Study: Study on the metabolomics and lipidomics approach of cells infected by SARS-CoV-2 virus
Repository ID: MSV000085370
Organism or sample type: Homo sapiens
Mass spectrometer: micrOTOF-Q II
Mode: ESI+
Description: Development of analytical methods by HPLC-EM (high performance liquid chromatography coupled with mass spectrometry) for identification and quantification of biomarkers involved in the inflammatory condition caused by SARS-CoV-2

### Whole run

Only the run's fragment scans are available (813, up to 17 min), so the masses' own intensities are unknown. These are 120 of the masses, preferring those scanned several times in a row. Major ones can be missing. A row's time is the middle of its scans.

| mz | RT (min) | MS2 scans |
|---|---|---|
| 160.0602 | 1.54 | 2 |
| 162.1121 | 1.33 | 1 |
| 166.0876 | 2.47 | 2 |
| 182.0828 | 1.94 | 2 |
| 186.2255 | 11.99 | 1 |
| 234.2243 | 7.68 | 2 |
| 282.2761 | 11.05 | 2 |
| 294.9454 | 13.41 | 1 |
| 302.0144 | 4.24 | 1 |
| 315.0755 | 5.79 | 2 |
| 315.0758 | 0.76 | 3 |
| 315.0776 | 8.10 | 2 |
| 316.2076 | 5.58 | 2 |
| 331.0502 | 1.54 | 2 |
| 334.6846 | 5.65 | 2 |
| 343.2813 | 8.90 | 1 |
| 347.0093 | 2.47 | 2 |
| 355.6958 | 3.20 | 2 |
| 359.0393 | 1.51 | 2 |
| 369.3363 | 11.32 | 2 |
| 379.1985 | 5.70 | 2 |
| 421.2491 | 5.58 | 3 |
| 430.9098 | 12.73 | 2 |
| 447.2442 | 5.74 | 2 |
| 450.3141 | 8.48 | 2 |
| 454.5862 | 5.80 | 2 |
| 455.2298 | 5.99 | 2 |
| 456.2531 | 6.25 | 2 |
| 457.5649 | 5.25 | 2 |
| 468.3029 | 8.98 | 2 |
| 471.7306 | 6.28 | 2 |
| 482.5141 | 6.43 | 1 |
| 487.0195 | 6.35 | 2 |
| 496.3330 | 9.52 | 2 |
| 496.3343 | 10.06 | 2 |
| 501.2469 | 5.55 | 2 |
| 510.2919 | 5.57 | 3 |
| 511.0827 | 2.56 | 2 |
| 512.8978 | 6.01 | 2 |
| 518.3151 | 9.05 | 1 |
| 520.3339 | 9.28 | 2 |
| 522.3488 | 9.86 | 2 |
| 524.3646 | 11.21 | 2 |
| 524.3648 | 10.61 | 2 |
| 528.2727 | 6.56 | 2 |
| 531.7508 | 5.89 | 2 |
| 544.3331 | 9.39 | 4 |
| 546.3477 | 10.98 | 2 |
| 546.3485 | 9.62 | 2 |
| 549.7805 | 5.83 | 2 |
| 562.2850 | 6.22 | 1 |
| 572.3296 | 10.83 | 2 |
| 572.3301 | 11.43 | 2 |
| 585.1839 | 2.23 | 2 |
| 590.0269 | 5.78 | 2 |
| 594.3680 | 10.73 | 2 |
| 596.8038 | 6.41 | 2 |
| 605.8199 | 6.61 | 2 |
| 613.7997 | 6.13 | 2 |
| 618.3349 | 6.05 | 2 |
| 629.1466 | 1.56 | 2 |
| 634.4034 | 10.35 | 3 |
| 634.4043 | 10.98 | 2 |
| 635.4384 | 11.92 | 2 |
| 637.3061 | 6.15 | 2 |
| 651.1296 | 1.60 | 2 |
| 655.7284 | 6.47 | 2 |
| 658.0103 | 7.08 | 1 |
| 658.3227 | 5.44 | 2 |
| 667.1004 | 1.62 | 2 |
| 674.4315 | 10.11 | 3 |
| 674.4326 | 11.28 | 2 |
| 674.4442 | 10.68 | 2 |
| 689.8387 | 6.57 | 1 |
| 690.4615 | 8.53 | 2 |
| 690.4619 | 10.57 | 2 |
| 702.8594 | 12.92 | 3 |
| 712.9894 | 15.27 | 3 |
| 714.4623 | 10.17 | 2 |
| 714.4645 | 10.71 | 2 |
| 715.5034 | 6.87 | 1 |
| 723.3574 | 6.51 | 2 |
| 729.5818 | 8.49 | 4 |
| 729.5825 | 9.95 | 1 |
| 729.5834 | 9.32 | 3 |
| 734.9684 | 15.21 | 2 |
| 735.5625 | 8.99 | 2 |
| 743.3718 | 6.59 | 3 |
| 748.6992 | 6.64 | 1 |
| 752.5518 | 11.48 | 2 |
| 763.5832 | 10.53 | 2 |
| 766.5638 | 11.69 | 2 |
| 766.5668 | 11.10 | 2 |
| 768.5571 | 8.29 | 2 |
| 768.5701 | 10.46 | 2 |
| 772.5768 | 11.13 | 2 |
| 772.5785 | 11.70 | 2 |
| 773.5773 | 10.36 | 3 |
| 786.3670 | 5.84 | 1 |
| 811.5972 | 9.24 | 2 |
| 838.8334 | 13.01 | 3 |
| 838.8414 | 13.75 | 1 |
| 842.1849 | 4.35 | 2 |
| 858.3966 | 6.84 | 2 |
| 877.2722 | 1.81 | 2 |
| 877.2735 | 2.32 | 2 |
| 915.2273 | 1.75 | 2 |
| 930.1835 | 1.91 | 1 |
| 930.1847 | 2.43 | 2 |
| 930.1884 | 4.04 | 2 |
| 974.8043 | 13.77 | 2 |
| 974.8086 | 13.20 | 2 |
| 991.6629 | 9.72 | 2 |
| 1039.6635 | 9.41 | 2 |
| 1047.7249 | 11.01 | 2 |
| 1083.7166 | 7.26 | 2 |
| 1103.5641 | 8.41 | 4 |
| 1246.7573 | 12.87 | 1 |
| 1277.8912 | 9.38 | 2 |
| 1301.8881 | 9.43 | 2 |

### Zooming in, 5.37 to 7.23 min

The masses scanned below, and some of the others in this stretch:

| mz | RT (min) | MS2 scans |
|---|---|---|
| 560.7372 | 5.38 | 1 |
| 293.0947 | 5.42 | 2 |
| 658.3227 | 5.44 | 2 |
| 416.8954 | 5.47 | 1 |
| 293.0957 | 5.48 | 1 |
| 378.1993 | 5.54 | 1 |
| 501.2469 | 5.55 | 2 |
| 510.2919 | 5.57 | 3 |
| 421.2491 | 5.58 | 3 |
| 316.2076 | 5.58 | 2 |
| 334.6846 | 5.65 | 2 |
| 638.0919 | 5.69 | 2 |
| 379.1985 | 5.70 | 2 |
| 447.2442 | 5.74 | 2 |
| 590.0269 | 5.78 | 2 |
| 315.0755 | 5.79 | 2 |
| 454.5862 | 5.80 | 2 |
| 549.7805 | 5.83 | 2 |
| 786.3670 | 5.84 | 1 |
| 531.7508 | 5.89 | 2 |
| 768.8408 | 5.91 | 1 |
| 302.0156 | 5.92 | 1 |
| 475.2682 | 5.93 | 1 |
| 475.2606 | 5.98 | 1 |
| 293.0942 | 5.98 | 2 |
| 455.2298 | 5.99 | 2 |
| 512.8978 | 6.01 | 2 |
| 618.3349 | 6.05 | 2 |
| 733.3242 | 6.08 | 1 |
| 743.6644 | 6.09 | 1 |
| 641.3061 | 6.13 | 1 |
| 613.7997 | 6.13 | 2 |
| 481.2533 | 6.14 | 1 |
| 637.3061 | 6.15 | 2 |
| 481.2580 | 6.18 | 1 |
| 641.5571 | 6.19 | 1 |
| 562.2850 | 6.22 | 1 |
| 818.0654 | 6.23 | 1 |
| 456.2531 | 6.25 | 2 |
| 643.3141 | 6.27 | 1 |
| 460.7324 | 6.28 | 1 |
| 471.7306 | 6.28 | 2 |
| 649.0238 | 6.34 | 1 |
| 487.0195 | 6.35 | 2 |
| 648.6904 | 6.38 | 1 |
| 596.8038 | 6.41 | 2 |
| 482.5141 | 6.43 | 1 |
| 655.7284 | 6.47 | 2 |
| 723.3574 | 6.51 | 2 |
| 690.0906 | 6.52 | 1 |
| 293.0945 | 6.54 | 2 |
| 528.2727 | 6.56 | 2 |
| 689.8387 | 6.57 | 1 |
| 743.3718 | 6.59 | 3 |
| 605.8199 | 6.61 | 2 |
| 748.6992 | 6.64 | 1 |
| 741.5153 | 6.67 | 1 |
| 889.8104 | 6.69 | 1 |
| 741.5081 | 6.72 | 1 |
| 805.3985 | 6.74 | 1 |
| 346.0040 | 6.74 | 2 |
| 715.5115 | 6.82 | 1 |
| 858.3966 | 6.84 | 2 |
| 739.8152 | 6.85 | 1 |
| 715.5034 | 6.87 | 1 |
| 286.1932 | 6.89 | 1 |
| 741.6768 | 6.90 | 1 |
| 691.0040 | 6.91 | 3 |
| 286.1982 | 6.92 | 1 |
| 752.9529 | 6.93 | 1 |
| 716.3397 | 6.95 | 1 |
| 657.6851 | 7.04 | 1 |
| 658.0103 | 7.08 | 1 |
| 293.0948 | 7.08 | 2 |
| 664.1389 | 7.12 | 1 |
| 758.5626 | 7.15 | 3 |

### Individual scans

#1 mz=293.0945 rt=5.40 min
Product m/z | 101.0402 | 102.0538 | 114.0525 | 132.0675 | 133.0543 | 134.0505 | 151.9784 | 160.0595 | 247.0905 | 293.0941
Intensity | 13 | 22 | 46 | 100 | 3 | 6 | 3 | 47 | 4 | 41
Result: EDTA, O=C(O)CN(CCN(CC(=O)O)CC(=O)O)CC(=O)O; C10H16N2O8, [M+H]+. No standard was run. Class: Carboxylic acids and derivatives.
Candidates for C10H16N2O8 [M+H]+, with the chance of each: EDTA, O=C(O)CN(CCN(CC(=O)O)CC(=O)O)CC(=O)O: 0.94; none of these: 0.06
Peak formulas, by exact mass: 293.0941 = precursor; 160.0595 = C6H10NO4+ from *CCN(CC(=O)O)CC(=O)O; 132.0675 = C8H8N2+•; 102.0538 = C4H8NO2+

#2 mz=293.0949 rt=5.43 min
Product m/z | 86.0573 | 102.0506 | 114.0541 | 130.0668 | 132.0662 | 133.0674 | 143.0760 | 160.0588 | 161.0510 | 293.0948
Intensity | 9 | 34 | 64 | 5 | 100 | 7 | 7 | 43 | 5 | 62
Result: Ion formula probably C10H17N2O8+. A better scan would help confirm this.

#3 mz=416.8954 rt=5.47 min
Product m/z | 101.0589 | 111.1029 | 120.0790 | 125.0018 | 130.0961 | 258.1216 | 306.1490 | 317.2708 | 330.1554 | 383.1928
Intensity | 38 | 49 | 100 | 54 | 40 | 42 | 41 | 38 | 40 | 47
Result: Small ions: 130.0961 C5H12N3O+.

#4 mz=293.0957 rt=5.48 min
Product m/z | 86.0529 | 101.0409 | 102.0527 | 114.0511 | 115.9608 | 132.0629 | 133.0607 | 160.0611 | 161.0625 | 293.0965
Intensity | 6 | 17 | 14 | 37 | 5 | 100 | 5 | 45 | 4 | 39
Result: Ion formula probably C10H17N2O8+. A better scan would help confirm this.

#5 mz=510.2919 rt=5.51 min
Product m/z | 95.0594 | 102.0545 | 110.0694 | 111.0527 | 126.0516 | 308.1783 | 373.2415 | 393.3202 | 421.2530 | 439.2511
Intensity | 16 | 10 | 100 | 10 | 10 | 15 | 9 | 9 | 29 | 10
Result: Small ions: 102.0545 C4H8NO2+, 95.0594 C5H7N2+.

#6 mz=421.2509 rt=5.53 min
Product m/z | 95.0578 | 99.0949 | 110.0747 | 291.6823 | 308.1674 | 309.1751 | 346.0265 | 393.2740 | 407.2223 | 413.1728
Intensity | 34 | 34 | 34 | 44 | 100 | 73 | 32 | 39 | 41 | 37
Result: Unassigned.

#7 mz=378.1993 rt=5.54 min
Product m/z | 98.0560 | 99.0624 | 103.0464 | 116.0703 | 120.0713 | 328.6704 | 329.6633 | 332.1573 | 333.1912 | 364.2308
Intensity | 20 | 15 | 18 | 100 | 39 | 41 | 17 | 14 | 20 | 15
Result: Precursor loses C2H6O to 332.1573. Small ions: 116.0703 C5H10NO2+.

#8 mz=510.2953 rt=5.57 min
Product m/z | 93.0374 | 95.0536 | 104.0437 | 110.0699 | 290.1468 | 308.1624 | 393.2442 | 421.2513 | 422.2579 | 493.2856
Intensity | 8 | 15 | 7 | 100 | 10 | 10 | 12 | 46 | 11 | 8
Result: Small ions: 110.0699 C5H8N3+. Often a marker: 110.0699 (histidine immonium); isomers are possible. Formula candidates: C26H44N3O5S+, score 0.24.

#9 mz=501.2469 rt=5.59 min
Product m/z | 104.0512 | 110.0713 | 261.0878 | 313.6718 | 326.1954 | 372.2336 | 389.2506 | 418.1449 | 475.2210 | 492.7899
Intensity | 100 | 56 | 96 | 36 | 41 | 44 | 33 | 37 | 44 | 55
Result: Not annotated.

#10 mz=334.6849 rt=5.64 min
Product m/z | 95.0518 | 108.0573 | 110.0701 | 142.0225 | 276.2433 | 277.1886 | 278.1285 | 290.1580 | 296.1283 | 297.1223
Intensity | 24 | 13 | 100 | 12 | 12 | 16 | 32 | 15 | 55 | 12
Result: Small ions: 110.0701 C5H8N3+. Often a marker: 110.0701 (histidine immonium); isomers are possible.

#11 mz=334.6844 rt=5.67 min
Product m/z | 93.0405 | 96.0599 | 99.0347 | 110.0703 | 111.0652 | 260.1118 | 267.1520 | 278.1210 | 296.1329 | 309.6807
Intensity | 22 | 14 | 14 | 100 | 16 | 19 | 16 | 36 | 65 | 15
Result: Small ions: 111.0652 C4H7N4+, 110.0703 C5H8N3+. Often a marker: 110.0703 (histidine immonium); isomers are possible.

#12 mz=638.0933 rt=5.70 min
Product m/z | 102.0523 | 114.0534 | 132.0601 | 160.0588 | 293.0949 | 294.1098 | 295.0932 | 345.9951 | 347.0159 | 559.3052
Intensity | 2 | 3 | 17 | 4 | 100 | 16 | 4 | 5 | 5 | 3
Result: Formula candidates: C30H24NO13S+, score 0.10.

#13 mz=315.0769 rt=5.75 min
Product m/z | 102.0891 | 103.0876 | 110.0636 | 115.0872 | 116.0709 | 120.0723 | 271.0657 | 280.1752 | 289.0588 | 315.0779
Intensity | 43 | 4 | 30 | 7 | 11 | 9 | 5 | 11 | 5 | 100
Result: Composition C10H16N2NaO8+; not identified further. Another ion of the same compound would help confirm this.

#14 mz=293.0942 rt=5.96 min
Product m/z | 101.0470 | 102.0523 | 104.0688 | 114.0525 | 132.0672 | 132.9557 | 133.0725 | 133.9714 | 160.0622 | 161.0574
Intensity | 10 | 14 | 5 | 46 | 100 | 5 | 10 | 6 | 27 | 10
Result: EDTA, O=C(O)CN(CCN(CC(=O)O)CC(=O)O)CC(=O)O; C10H16N2O8, [M+H]+. No standard was run.
Candidates for C10H16N2O8 [M+H]+, with the chance of each: EDTA, O=C(O)CN(CCN(CC(=O)O)CC(=O)O)CC(=O)O: 0.94; none of these: 0.06
Peak formulas, by exact mass: 160.0622 = C9H8N2O+•; 133.9714 = C2NO6+; 132.0672 = C8H8N2+•

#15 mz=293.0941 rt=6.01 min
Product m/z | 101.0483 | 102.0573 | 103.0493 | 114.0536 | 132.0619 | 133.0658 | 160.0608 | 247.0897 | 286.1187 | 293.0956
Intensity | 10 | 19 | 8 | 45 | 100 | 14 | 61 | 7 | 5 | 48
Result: Ion formula probably C10H17N2O8+. A better scan would help confirm this.

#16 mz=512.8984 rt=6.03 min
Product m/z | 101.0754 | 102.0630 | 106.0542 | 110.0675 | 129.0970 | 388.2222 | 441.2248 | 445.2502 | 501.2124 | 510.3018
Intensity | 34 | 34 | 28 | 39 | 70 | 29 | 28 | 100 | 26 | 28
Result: Unassigned.

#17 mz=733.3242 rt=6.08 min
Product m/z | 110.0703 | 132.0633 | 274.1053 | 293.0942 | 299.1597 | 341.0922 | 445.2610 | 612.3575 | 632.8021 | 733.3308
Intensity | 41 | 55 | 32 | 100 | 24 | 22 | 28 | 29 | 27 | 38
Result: Small ions: 110.0703 C5H8N3+. Often a marker: 110.0703 (histidine immonium); isomers are possible.

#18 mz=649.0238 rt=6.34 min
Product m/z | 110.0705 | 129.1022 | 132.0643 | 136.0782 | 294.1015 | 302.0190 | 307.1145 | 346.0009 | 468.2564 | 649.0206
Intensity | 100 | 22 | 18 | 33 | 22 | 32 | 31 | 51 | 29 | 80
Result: Small ions: 132.0643 C5H10NO3+, 129.1022 C6H13N2O+.

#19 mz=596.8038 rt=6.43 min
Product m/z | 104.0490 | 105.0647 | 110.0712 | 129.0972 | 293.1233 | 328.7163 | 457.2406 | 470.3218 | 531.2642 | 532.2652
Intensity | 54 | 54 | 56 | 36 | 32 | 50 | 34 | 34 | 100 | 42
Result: Small ions: 105.0647 C3H9N2O2+, 104.0490 C7H6N+.

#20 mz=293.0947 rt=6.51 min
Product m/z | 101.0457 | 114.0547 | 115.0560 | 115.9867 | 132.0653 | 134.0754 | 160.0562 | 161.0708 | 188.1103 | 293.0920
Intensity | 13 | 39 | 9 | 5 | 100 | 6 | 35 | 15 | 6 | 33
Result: EDTA, O=C(O)CN(CCN(CC(=O)O)CC(=O)O)CC(=O)O; C10H16N2O8, [M+H]+. No standard was run. Class: Carboxylic acids and derivatives.
Candidates for C10H16N2O8 [M+H]+, with the chance of each: EDTA, O=C(O)CN(CCN(CC(=O)O)CC(=O)O)CC(=O)O: 0.91; none of these: 0.09
Peak formulas, by exact mass: 161.0708 = C9H9N2O+; 132.0653 = C5H10NO3+; 114.0547 = C5H8NO2+

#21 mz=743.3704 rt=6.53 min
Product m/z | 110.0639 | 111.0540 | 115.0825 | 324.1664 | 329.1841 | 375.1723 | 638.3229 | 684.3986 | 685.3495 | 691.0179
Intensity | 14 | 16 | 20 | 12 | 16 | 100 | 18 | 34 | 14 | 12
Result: Small ions: 111.0540 C5H7N2O+.

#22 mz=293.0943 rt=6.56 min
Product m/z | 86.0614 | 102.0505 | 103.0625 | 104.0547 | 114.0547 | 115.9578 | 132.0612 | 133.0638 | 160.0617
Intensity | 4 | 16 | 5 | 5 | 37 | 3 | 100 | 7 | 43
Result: Ion formula probably C10H17N2O8+. A better scan would help confirm this. Some main peaks are unassigned, so the spectrum may be mixed.

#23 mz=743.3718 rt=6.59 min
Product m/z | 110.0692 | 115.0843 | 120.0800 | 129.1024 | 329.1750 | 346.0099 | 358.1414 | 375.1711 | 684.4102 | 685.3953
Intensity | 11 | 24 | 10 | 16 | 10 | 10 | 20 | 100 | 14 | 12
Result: Small ions: 129.1024 C6H13N2O+, 120.0800 C8H10N+.

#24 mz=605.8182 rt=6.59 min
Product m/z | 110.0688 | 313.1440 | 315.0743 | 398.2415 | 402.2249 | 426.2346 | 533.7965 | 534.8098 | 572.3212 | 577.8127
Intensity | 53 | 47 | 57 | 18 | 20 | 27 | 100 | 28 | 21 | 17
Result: No confident match or formula.

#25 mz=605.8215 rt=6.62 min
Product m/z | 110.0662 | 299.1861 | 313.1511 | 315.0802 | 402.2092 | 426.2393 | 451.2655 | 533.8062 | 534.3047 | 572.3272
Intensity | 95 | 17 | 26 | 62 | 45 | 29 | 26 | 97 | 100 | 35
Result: Not annotated.

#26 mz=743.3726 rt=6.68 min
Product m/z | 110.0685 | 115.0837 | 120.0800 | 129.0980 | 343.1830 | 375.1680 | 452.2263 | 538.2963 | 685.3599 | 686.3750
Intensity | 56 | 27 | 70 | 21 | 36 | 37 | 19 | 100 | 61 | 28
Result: Small ions: 120.0800 C8H10N+. Often a marker: 120.0800 (phenylalanine immonium); isomers are possible.

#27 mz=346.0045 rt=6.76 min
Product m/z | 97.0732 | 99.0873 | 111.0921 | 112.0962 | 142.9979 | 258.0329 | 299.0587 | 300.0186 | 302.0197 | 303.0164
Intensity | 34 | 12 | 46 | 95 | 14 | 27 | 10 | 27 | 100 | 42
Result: Not annotated.

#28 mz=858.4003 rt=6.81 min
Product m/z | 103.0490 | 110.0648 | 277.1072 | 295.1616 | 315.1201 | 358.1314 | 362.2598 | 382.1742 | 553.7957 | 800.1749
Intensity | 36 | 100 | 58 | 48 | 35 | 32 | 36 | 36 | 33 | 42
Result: Small ions: 103.0490 C3H7N2O2+.

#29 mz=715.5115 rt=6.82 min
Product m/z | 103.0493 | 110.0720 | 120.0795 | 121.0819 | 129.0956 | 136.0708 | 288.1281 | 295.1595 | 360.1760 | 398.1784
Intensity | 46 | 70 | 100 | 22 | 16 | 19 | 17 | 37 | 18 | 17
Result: Small ions: 120.0795 C8H10N+, 103.0493 C3H7N2O2+. Often a marker: 120.0795 (phenylalanine immonium); isomers are possible.

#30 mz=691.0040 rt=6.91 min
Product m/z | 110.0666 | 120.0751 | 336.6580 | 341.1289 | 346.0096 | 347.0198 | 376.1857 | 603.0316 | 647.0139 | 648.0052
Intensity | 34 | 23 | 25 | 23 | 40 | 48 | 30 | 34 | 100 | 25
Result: Precursor loses CO2 to 647.0139.

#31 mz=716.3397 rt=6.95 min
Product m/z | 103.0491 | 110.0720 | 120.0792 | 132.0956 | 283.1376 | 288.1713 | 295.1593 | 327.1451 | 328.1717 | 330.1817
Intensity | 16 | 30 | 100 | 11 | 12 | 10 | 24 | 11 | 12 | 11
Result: Ion formula probably C42H46N5O6+.
Peak formulas, by exact mass: 295.1593 = C10H23N4O6+; 288.1713 = C21H22N+; 283.1376 = C12H19N4O4+; 120.0792 = C8H10N+; 103.0491 = C3H7N2O2+

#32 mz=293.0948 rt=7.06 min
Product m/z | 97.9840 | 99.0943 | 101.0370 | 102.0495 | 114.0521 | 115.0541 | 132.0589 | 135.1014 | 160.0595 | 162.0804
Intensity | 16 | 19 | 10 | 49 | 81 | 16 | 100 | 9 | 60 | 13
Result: Ion formula probably C10H17N2O8+. A better scan would help confirm this.

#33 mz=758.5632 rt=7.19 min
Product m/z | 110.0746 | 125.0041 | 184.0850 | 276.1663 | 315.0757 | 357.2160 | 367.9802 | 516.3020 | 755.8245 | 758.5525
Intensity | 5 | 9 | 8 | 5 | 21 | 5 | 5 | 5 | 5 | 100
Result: Ion formula probably C42H81NO8P+. A better scan would help confirm this.

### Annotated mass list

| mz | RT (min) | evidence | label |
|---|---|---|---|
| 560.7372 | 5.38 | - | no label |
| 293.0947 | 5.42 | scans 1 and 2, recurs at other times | EDTA, C10H16N2O8 [M+H]+, usually a lab contaminant (perhaps background, or a peak's tail) |
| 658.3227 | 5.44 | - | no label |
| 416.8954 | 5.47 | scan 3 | no label |
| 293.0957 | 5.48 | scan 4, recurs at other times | tentatively C10H17N2O8+ (perhaps background, or a peak's tail) |
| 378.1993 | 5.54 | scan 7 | no label |
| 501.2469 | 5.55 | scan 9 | no label |
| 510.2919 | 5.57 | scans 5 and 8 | no label |
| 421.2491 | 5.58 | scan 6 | no label |
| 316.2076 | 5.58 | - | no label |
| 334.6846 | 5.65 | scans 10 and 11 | no label |
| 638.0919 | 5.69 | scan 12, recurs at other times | no label (perhaps background, or a peak's tail) |
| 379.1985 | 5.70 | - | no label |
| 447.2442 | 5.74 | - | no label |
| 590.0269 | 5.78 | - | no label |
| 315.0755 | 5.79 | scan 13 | probably C10H16N2NaO8+ |
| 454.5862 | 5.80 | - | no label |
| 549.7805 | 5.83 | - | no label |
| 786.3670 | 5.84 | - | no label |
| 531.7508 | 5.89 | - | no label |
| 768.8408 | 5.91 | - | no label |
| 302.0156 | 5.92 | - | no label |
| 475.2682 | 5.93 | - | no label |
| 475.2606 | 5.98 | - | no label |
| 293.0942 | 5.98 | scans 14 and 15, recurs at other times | EDTA, C10H16N2O8 [M+H]+, usually a lab contaminant (perhaps background, or a peak's tail) |
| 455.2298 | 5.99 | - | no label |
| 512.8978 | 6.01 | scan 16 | no label |
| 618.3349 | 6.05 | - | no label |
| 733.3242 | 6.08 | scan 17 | no label |
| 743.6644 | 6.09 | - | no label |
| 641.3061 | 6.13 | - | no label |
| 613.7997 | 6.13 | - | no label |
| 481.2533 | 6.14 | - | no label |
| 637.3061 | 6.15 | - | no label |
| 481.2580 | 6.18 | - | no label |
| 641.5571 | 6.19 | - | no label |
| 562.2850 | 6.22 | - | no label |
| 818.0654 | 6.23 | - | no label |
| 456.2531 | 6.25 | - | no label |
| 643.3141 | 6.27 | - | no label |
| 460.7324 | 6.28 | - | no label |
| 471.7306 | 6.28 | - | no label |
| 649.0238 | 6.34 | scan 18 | no label |
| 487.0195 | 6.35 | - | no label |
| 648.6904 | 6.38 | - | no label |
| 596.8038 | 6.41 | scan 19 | no label |
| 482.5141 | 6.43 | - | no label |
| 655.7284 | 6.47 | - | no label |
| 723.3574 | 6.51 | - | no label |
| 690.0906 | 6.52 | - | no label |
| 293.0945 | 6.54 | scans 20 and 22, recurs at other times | EDTA, C10H16N2O8 [M+H]+, usually a lab contaminant (perhaps background, or a peak's tail) |
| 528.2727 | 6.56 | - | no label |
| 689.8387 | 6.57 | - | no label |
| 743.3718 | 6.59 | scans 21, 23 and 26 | no label |
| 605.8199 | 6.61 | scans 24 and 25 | no label |
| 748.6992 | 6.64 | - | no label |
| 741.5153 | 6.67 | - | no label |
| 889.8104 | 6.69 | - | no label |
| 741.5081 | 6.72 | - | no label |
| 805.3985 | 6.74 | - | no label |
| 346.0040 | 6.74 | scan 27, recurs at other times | no label (perhaps background, or a peak's tail) |
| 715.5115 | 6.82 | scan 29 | no label |
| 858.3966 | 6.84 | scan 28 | no label |
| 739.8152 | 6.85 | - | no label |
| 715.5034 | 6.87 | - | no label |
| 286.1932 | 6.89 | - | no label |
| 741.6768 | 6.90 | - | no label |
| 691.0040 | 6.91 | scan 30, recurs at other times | no label (perhaps background, or a peak's tail) |
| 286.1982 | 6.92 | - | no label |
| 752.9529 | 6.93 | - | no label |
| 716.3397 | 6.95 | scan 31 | tentatively C42H46N5O6+ |
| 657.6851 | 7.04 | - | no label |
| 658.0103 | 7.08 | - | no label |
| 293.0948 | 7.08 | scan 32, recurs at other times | tentatively C10H17N2O8+ (perhaps background, or a peak's tail) |
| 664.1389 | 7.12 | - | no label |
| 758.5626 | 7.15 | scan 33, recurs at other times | tentatively C42H81NO8P+ (perhaps background, or a peak's tail) |